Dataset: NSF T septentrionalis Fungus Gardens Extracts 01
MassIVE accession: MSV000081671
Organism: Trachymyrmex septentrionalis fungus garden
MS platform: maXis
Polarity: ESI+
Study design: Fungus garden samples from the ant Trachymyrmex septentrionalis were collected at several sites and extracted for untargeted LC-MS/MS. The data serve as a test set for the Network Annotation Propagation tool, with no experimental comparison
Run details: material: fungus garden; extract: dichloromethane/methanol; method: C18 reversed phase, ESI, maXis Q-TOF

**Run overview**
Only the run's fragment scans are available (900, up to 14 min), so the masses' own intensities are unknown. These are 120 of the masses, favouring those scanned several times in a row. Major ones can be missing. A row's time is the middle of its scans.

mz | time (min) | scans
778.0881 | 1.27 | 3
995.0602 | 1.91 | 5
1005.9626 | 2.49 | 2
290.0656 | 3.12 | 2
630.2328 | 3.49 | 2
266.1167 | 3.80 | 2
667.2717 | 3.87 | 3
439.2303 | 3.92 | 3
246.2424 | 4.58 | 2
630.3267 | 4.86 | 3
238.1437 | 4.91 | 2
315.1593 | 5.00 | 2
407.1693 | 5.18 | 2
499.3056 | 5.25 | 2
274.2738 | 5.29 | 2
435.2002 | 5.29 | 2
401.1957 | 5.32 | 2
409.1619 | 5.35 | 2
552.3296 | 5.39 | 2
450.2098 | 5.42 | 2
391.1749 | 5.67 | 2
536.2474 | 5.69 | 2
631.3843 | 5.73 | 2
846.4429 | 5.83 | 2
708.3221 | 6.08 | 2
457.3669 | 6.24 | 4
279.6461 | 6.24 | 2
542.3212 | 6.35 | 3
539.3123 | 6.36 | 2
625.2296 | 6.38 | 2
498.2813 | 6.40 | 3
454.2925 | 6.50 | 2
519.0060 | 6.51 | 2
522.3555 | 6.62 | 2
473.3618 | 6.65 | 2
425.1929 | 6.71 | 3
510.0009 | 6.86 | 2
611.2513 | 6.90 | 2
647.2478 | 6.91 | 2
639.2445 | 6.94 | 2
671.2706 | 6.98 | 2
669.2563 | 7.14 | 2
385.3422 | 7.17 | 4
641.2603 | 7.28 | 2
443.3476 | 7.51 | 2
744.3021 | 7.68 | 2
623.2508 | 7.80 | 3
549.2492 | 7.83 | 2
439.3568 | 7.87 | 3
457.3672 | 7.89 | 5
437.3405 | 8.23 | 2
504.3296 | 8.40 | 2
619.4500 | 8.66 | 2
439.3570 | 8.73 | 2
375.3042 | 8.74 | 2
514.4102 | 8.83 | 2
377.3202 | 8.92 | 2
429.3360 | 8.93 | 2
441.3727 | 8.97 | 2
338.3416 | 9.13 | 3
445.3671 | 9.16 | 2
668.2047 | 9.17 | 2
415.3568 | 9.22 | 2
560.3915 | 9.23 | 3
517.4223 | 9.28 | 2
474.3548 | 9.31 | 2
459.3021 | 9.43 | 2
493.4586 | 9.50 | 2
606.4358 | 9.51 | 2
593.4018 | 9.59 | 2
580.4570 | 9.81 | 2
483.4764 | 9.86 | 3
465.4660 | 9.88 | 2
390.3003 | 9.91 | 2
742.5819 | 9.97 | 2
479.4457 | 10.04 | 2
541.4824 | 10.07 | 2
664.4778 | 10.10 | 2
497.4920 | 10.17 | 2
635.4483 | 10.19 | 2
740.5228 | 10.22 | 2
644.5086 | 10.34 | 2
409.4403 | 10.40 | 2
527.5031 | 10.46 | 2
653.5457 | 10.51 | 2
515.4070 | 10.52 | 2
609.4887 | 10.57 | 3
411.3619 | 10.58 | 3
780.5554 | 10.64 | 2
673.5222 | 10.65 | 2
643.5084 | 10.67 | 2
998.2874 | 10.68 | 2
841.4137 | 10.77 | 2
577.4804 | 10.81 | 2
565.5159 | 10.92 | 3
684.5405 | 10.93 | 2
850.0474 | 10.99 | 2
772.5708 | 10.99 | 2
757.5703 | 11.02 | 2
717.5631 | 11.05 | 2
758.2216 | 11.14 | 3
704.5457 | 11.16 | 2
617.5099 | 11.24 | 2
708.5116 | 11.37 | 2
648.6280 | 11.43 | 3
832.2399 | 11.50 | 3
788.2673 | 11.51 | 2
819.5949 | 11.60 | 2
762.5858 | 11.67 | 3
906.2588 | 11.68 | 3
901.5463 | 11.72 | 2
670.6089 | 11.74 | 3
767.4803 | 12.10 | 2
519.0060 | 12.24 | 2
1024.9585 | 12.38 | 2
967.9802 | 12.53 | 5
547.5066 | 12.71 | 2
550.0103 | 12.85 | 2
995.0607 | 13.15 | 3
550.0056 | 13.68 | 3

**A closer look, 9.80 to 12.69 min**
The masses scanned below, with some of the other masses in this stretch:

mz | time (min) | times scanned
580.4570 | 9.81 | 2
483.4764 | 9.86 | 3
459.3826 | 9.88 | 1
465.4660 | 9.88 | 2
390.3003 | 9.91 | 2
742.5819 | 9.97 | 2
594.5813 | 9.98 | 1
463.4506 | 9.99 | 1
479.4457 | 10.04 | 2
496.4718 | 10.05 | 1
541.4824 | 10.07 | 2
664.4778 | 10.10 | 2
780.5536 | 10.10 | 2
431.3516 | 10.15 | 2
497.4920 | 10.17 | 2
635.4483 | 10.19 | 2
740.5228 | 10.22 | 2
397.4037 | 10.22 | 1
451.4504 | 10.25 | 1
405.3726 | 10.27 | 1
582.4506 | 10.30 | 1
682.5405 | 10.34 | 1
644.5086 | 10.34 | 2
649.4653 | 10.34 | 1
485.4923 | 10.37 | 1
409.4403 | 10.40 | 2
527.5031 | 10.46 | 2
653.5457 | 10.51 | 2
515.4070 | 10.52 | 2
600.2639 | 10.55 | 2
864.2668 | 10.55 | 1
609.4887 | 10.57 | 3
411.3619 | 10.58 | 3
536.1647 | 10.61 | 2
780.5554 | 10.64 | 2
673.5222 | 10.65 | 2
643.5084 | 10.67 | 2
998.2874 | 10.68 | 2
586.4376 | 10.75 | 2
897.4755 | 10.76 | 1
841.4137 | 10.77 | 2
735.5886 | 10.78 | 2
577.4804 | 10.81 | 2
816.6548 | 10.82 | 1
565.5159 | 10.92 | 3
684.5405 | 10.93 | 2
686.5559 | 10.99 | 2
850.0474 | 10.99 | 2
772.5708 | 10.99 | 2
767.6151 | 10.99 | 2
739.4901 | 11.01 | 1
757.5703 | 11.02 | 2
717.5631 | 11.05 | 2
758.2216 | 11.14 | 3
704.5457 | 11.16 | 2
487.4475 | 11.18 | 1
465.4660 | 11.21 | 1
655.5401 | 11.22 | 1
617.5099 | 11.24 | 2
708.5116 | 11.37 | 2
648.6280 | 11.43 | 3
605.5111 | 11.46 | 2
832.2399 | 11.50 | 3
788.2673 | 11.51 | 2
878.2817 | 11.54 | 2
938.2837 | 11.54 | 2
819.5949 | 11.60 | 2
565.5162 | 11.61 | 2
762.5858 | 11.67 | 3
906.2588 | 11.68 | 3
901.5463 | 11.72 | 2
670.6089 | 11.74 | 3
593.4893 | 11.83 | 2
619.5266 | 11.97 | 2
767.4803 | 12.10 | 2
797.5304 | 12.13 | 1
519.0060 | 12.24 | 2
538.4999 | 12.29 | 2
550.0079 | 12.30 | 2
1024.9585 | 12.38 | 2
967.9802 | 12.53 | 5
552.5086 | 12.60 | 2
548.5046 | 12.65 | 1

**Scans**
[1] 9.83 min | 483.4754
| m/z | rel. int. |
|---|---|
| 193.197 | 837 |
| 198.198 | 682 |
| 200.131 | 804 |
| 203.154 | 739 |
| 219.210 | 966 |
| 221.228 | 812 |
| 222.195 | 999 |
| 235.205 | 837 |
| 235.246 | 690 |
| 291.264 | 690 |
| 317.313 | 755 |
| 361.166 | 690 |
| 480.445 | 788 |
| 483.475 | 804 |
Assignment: Tentative composition C31H63O3+. A better scan would help confirm this. Some main peaks are unassigned, so the spectrum may be mixed.

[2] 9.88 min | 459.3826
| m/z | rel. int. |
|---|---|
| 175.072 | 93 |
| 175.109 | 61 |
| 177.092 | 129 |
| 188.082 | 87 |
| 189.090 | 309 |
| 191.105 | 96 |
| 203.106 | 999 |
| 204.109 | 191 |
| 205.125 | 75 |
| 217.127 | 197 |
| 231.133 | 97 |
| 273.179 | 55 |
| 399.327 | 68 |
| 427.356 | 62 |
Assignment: The ion is C30H51O3+. A better scan would help confirm this.
Annotated peaks:
189.090: C12H13O2+
191.105: C12H15O2+
203.106: C13H15O2+
399.327: C27H43O2+ (C3H8O lost)
427.356: C29H47O2+ (CH4O lost)

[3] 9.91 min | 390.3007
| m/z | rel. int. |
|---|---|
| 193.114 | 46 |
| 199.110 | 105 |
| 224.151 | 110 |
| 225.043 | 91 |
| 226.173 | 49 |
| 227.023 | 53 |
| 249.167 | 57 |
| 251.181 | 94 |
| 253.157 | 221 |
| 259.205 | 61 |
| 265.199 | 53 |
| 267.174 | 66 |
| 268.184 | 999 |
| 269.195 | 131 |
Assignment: Tentative composition C24H40NO3+. Some main peaks are unassigned, so the spectrum may be mixed.

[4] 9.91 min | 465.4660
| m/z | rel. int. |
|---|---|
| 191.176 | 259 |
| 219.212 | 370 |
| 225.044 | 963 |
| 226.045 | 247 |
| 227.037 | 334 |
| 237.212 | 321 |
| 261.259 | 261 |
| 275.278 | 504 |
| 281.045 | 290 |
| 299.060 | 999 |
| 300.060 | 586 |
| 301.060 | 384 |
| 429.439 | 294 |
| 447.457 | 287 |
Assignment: Tentative composition C31H61O2+. A better scan would help confirm this. Some main peaks are unassigned, so the spectrum may be mixed.

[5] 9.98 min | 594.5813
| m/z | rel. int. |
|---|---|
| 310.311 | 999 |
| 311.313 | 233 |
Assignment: The ion is C38H76NO3+. A better scan would help confirm this.
Candidates for C38H75NO3 [M+H]+, with the chance of each:
2-(octadecanoylamino)ethyl octadecanoate, CCCCCCCCCCCCCCCCCC(=O)NCCOC(=O)CCCCCCCCCCCCCCCCC (0.12)
N-(2-hydroxyethyl)-N-octadecanoyloctadecanamide, CCCCCCCCCCCCCCCCCC(=O)N(CCO)C(=O)CCCCCCCCCCCCCCCCC (0.06)
other (0.82)
Annotated peaks:
310.311: C20H40NO+

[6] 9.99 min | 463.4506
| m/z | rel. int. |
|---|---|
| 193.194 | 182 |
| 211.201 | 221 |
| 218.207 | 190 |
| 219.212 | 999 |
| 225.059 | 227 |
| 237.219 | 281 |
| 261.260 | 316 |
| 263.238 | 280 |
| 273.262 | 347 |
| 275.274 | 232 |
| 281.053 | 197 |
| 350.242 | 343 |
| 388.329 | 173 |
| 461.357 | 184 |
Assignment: Tentative composition C31H59O2+. Some main peaks are unassigned, so the spectrum may be mixed.

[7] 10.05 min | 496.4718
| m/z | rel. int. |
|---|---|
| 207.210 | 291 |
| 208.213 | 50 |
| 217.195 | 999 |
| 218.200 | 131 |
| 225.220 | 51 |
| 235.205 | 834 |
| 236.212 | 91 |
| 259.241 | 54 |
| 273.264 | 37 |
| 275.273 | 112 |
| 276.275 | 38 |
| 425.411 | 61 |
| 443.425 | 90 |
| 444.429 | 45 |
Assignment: Ion C31H62NO3+, likely [M+NH4]+ of C31H58O3; structure open.
Annotated peaks:
207.210: C15H27+
217.195: C16H25+
225.220: C15H29O+
235.205: C16H27O+
259.241: C19H31+
443.425: C31H55O+ (2 H2O + NH3 lost)

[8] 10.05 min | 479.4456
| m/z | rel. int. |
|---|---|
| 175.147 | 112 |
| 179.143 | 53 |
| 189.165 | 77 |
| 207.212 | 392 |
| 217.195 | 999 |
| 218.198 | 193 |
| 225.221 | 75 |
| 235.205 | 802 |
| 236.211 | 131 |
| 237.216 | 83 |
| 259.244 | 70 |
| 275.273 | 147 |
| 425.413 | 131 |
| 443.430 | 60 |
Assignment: Elutes with scan 7, and together they fit one molecule, C31H58O3, as [M+NH4]+ there and [M+H]+ here. So this ion is probably C31H59O3+.
Annotated peaks:
175.147: C13H19+
179.143: C12H19O+
217.195: C16H25+
225.221: C15H29O+
235.205: C16H27O+
275.273: C20H35+
425.413: C31H53+ (3 H2O lost)

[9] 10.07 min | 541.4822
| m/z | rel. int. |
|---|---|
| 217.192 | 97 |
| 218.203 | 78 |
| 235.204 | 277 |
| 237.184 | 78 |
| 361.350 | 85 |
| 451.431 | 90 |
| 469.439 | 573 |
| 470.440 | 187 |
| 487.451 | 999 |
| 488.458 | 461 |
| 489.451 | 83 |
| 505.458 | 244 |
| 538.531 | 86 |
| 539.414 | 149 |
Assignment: Tentative composition C33H65O5+.
Annotated peaks:
237.184: C15H25O2+
451.431: C33H55+
469.439: C33H57O+
487.451: C33H59O2+ (3 H2O lost)
488.458: C33H60O2+•
489.451: C29H61O5+ (C4H4 lost)

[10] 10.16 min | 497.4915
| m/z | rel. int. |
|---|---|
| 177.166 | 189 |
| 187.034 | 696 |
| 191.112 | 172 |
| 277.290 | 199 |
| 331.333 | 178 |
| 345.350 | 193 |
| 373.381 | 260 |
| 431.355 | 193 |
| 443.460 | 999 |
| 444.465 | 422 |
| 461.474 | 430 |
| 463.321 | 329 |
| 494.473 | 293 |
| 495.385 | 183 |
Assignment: Tentative composition C32H65O3+. Some main peaks are unassigned, so the spectrum may be mixed.

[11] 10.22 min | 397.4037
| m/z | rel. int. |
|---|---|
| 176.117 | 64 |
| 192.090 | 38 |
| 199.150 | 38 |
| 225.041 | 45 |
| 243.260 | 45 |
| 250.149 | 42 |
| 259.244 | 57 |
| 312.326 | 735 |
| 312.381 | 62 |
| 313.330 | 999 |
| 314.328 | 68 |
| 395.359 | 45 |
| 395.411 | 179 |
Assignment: Tentative composition C26H53O2+. Some main peaks are unassigned, so the spectrum may be mixed.

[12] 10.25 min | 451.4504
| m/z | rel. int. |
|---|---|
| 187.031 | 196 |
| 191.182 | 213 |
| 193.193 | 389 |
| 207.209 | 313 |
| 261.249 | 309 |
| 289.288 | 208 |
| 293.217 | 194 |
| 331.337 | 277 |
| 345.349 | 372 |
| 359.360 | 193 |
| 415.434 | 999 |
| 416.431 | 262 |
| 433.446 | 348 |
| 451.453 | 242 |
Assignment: Tentative composition C30H59O2+. A better scan would help confirm this. Some main peaks are unassigned, so the spectrum may be mixed.

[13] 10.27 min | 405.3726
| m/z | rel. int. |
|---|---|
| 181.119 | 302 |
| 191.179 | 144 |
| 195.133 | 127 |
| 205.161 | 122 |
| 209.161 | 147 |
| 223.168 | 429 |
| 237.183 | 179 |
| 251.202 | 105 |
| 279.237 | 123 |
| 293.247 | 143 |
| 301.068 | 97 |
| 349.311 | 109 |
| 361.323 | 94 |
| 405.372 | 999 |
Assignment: Tentative composition C27H49O2+.

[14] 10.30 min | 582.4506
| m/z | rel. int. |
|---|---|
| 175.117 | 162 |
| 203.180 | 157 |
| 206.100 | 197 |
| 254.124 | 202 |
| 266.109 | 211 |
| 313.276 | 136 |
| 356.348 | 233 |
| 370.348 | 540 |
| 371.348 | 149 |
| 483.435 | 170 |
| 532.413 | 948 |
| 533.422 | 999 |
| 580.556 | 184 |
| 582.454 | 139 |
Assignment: Tentative composition C37H60NO4+.
Annotated peaks:
203.180: C15H23+
313.276: C22H35N+•
370.348: C26H44N+
532.413: C36H54NO2+
533.422: C36H55NO2+•
582.454: precursor

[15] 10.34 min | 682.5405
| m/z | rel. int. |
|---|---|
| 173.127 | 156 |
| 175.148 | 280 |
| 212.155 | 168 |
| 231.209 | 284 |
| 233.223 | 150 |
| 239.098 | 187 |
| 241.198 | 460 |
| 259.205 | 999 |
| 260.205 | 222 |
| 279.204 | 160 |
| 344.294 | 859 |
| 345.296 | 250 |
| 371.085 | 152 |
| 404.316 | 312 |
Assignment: Tentative composition C43H72NO5+.

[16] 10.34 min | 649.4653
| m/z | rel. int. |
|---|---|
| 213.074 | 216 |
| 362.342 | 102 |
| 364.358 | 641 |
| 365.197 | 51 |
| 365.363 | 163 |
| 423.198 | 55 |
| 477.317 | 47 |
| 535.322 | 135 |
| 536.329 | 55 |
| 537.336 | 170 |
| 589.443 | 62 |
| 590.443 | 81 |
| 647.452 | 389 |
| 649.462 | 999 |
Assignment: Tentative composition C36H66NaO8+. Another ion of the same compound would help confirm this.

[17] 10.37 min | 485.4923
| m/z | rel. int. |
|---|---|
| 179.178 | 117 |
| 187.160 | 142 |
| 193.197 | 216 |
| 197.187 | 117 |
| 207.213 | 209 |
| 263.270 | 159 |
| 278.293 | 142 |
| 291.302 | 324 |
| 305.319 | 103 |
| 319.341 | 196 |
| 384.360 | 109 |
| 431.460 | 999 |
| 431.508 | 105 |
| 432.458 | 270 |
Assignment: Tentative composition C31H65O3+.

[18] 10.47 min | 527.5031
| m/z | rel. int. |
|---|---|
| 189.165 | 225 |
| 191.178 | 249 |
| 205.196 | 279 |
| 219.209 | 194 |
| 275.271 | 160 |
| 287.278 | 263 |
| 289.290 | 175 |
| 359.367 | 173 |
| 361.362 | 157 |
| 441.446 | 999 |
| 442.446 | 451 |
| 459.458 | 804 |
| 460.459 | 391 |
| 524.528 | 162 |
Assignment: Tentative composition C33H67O4+.

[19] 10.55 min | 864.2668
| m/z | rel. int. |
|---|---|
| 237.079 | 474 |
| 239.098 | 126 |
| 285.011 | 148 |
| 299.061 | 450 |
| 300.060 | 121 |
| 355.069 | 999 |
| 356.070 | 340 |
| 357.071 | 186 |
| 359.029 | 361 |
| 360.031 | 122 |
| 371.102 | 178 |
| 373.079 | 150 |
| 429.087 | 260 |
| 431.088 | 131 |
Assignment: Reads as siloxane background ion.

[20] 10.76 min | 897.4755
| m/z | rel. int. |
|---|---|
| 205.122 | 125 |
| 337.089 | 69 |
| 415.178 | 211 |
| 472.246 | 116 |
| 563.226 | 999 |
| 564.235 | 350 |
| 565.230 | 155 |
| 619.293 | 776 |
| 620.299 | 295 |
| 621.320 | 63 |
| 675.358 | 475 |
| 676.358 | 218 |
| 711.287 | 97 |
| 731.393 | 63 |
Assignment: Tentative composition C53H69O12+.
Candidates for C53H68O12 [M+H]+, with the chance of each:
CC(C)(C)c1cc(CCC(=O)OCC(COC(=O)CCc2ccc(O)cc2)(COC(=O)CCc2ccc(O)cc2)COC(=O)CCc2cc(C(C)(C)C)c(O)c(C(C)(C)C)c2)ccc1O (in silico) (0.14)
other (0.86)
Annotated peaks:
205.122: C13H17O2+
472.246: C27H36O7+•
563.226: C32H35O9+
564.235: C32H36O9+•
621.320: C40H45O6+
676.358: C40H52O9+•
731.393: C47H55O7+ (C6H14O5 lost)

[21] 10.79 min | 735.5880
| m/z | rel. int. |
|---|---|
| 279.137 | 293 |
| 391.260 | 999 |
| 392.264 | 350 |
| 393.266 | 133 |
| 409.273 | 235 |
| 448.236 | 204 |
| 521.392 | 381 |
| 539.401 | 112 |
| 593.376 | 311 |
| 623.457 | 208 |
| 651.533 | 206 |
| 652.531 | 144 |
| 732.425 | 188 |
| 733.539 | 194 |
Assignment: Tentative composition C43H79N2O7+.
Annotated peaks:
279.137: C19H19O2+
391.260: C22H35N2O4+
521.392: C30H53N2O5+
652.531: C42H70NO4+

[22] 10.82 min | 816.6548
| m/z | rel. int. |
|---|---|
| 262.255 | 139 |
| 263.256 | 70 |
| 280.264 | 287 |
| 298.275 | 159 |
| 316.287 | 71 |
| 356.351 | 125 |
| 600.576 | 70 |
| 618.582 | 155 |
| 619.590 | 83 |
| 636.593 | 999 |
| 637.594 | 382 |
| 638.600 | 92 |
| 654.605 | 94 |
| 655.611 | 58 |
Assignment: A weak lead: HexCer 40:1;O4, C46H89NO10, [M+H]+.
Annotated peaks:
280.264: C18H34NO+
298.275: C18H36NO2+
356.351: C22H46NO2+
618.582: C40H76NO3+ (C6H14O7 lost)
636.593: C40H78NO4+ (C6H12O6 lost)
654.605: C40H80NO5+ (C6H10O5 lost)

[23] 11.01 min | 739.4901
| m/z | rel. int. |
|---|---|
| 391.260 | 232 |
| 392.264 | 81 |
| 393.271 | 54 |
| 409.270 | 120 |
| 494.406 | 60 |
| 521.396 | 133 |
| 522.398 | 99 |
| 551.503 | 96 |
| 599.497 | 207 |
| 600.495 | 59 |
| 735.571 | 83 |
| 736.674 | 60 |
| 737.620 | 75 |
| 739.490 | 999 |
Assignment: Tentative composition C41H72O9P+. Another ion of the same compound would help confirm this.

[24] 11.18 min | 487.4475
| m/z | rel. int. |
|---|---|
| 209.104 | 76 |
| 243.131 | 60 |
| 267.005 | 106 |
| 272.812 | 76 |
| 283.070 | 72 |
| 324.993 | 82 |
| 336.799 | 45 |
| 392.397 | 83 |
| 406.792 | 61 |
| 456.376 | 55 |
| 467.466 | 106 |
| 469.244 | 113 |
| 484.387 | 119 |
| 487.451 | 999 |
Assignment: Tentative composition C31H60NaO2+. Another ion of the same compound would help confirm this.

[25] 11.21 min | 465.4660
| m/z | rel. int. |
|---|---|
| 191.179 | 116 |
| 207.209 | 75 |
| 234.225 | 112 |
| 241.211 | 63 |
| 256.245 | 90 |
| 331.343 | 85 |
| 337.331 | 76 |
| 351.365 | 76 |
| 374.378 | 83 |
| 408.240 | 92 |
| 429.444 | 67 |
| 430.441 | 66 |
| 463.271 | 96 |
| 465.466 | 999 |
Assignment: Tentative composition C31H61O2+.

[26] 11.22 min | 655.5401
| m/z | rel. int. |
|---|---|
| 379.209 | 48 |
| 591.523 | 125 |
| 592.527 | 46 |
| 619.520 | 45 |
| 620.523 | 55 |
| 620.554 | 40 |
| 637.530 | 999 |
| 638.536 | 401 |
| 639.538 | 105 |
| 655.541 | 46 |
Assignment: Tentative composition C41H71N2O4+.
Annotated peaks:
591.523: C40H67N2O+ (CH2O2 + H2O lost)
619.520: C41H67N2O2+ (2 H2O lost)
637.530: C41H69N2O3+ (H2O lost)
655.541: precursor

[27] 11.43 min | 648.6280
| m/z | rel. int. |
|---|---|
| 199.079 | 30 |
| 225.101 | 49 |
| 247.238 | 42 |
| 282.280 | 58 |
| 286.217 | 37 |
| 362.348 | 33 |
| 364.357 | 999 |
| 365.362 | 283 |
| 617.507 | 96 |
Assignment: Tentative composition C42H82NO3+. Class: Sphingolipids.
Annotated peaks:
364.357: C24H46NO+

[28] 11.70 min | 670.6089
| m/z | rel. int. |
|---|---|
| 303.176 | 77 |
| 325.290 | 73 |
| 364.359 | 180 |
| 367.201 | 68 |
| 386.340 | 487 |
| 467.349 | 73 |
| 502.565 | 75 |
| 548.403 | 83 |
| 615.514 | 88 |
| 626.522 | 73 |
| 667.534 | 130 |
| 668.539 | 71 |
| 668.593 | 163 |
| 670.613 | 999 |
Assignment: Tentative composition C42H81NNaO3+. Another ion of the same compound would help confirm this.

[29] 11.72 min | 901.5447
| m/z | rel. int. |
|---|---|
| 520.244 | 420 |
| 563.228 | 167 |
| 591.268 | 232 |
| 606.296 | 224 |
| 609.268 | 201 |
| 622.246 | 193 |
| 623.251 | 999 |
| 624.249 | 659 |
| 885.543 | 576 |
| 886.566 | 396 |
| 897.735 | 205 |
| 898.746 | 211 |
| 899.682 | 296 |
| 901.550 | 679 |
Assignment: Tentative composition C55H73N4O7+.

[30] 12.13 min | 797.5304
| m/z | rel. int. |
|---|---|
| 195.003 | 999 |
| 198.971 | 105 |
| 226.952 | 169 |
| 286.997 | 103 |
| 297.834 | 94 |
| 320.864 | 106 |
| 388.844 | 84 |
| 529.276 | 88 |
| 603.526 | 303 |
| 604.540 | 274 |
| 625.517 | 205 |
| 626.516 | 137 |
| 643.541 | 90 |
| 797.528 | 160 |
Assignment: Ion C42H79NaO10P+, likely [M+Na]+ of C42H79O10P; structure open. Class: Glycerophospholipids.
Annotated peaks:
195.003: C3H9NaO6P+
797.528: precursor

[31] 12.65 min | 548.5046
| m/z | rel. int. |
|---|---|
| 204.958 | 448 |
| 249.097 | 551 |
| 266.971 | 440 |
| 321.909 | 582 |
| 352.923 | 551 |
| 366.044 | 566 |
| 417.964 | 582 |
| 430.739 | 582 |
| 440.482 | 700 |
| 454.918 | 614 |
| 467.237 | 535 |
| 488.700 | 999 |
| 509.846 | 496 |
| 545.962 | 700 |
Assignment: Reads as inorganic or metal-containing ion.

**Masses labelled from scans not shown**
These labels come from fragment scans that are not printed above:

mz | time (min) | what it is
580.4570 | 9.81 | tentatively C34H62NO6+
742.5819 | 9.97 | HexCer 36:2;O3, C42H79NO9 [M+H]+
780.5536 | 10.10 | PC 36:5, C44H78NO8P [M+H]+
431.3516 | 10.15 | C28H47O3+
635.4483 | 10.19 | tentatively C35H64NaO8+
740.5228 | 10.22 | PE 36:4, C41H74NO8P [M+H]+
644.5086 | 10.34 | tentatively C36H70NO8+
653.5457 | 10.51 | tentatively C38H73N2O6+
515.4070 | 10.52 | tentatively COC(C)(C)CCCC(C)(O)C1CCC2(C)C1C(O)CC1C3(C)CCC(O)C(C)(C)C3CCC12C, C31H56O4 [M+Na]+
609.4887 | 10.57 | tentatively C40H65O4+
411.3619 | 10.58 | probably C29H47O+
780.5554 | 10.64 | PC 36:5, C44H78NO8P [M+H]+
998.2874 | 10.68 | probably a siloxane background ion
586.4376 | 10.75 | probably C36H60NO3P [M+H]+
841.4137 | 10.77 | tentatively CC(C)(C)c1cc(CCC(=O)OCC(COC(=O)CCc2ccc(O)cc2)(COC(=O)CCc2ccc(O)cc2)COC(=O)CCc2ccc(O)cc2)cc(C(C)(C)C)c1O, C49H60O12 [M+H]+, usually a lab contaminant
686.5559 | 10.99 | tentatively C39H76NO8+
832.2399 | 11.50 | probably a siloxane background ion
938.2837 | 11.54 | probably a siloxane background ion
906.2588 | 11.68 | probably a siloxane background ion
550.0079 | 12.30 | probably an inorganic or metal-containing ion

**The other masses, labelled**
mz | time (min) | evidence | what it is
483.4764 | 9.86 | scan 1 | tentatively C31H63O3+ (the spectrum may be mixed)
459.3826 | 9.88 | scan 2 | probably C30H51O3+
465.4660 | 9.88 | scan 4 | tentatively C31H61O2+ (the spectrum may be mixed)
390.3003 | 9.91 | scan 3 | tentatively C24H40NO3+ (the spectrum may be mixed)
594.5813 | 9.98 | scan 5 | probably C38H76NO3+
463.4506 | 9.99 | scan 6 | tentatively C31H59O2+ (the spectrum may be mixed)
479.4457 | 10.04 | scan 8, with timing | probably [M+H]+ of the molecule that gives 496.4718 (C31H58O3)
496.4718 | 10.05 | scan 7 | probably C31H58O3 [M+NH4]+
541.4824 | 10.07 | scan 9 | tentatively C33H65O5+
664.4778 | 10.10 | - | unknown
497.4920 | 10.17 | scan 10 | tentatively C32H65O3+ (the spectrum may be mixed)
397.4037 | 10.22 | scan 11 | tentatively C26H53O2+ (the spectrum may be mixed)
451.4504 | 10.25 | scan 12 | tentatively C30H59O2+ (the spectrum may be mixed)
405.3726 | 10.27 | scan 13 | tentatively C27H49O2+
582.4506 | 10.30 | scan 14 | tentatively C37H60NO4+
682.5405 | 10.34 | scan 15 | tentatively C43H72NO5+
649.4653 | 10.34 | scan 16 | tentatively C36H66NaO8+
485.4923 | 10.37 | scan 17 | tentatively C31H65O3+
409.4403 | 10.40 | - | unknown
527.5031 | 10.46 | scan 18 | tentatively C33H67O4+
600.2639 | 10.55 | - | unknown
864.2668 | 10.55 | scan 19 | probably a siloxane background ion
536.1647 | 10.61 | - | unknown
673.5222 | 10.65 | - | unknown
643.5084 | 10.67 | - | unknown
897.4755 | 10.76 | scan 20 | tentatively C53H69O12+
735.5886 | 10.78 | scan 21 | tentatively C43H79N2O7+
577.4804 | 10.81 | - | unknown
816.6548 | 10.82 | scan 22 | tentatively HexCer 40:1;O4, C46H89NO10 [M+H]+
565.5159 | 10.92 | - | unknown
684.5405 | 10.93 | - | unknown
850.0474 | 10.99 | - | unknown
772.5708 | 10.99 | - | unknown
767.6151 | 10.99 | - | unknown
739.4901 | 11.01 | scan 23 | tentatively C41H72O9P+
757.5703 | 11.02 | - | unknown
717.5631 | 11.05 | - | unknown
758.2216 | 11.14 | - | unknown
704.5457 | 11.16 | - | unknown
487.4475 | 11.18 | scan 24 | tentatively C31H60NaO2+
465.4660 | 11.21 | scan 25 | tentatively C31H61O2+
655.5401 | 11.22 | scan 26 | tentatively C41H71N2O4+
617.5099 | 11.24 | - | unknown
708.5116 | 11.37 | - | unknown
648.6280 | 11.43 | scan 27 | tentatively C42H82NO3+
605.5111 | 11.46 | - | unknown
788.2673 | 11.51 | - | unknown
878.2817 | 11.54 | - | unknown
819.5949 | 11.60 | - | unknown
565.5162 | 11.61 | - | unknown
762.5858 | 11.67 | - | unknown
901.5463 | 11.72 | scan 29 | tentatively C55H73N4O7+
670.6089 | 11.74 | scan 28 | tentatively C42H81NNaO3+
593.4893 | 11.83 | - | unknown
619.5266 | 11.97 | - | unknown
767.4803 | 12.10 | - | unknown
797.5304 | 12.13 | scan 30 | probably C42H79O10P [M+Na]+
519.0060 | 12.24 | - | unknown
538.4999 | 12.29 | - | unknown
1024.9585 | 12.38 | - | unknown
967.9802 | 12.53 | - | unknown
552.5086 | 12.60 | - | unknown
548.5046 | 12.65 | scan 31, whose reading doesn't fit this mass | unknown

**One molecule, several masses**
- At 10.05 min, 2 masses probably come from one molecule, C31H58O3: 496.4718 [M+NH4]+ and 479.4457 [M+H]+.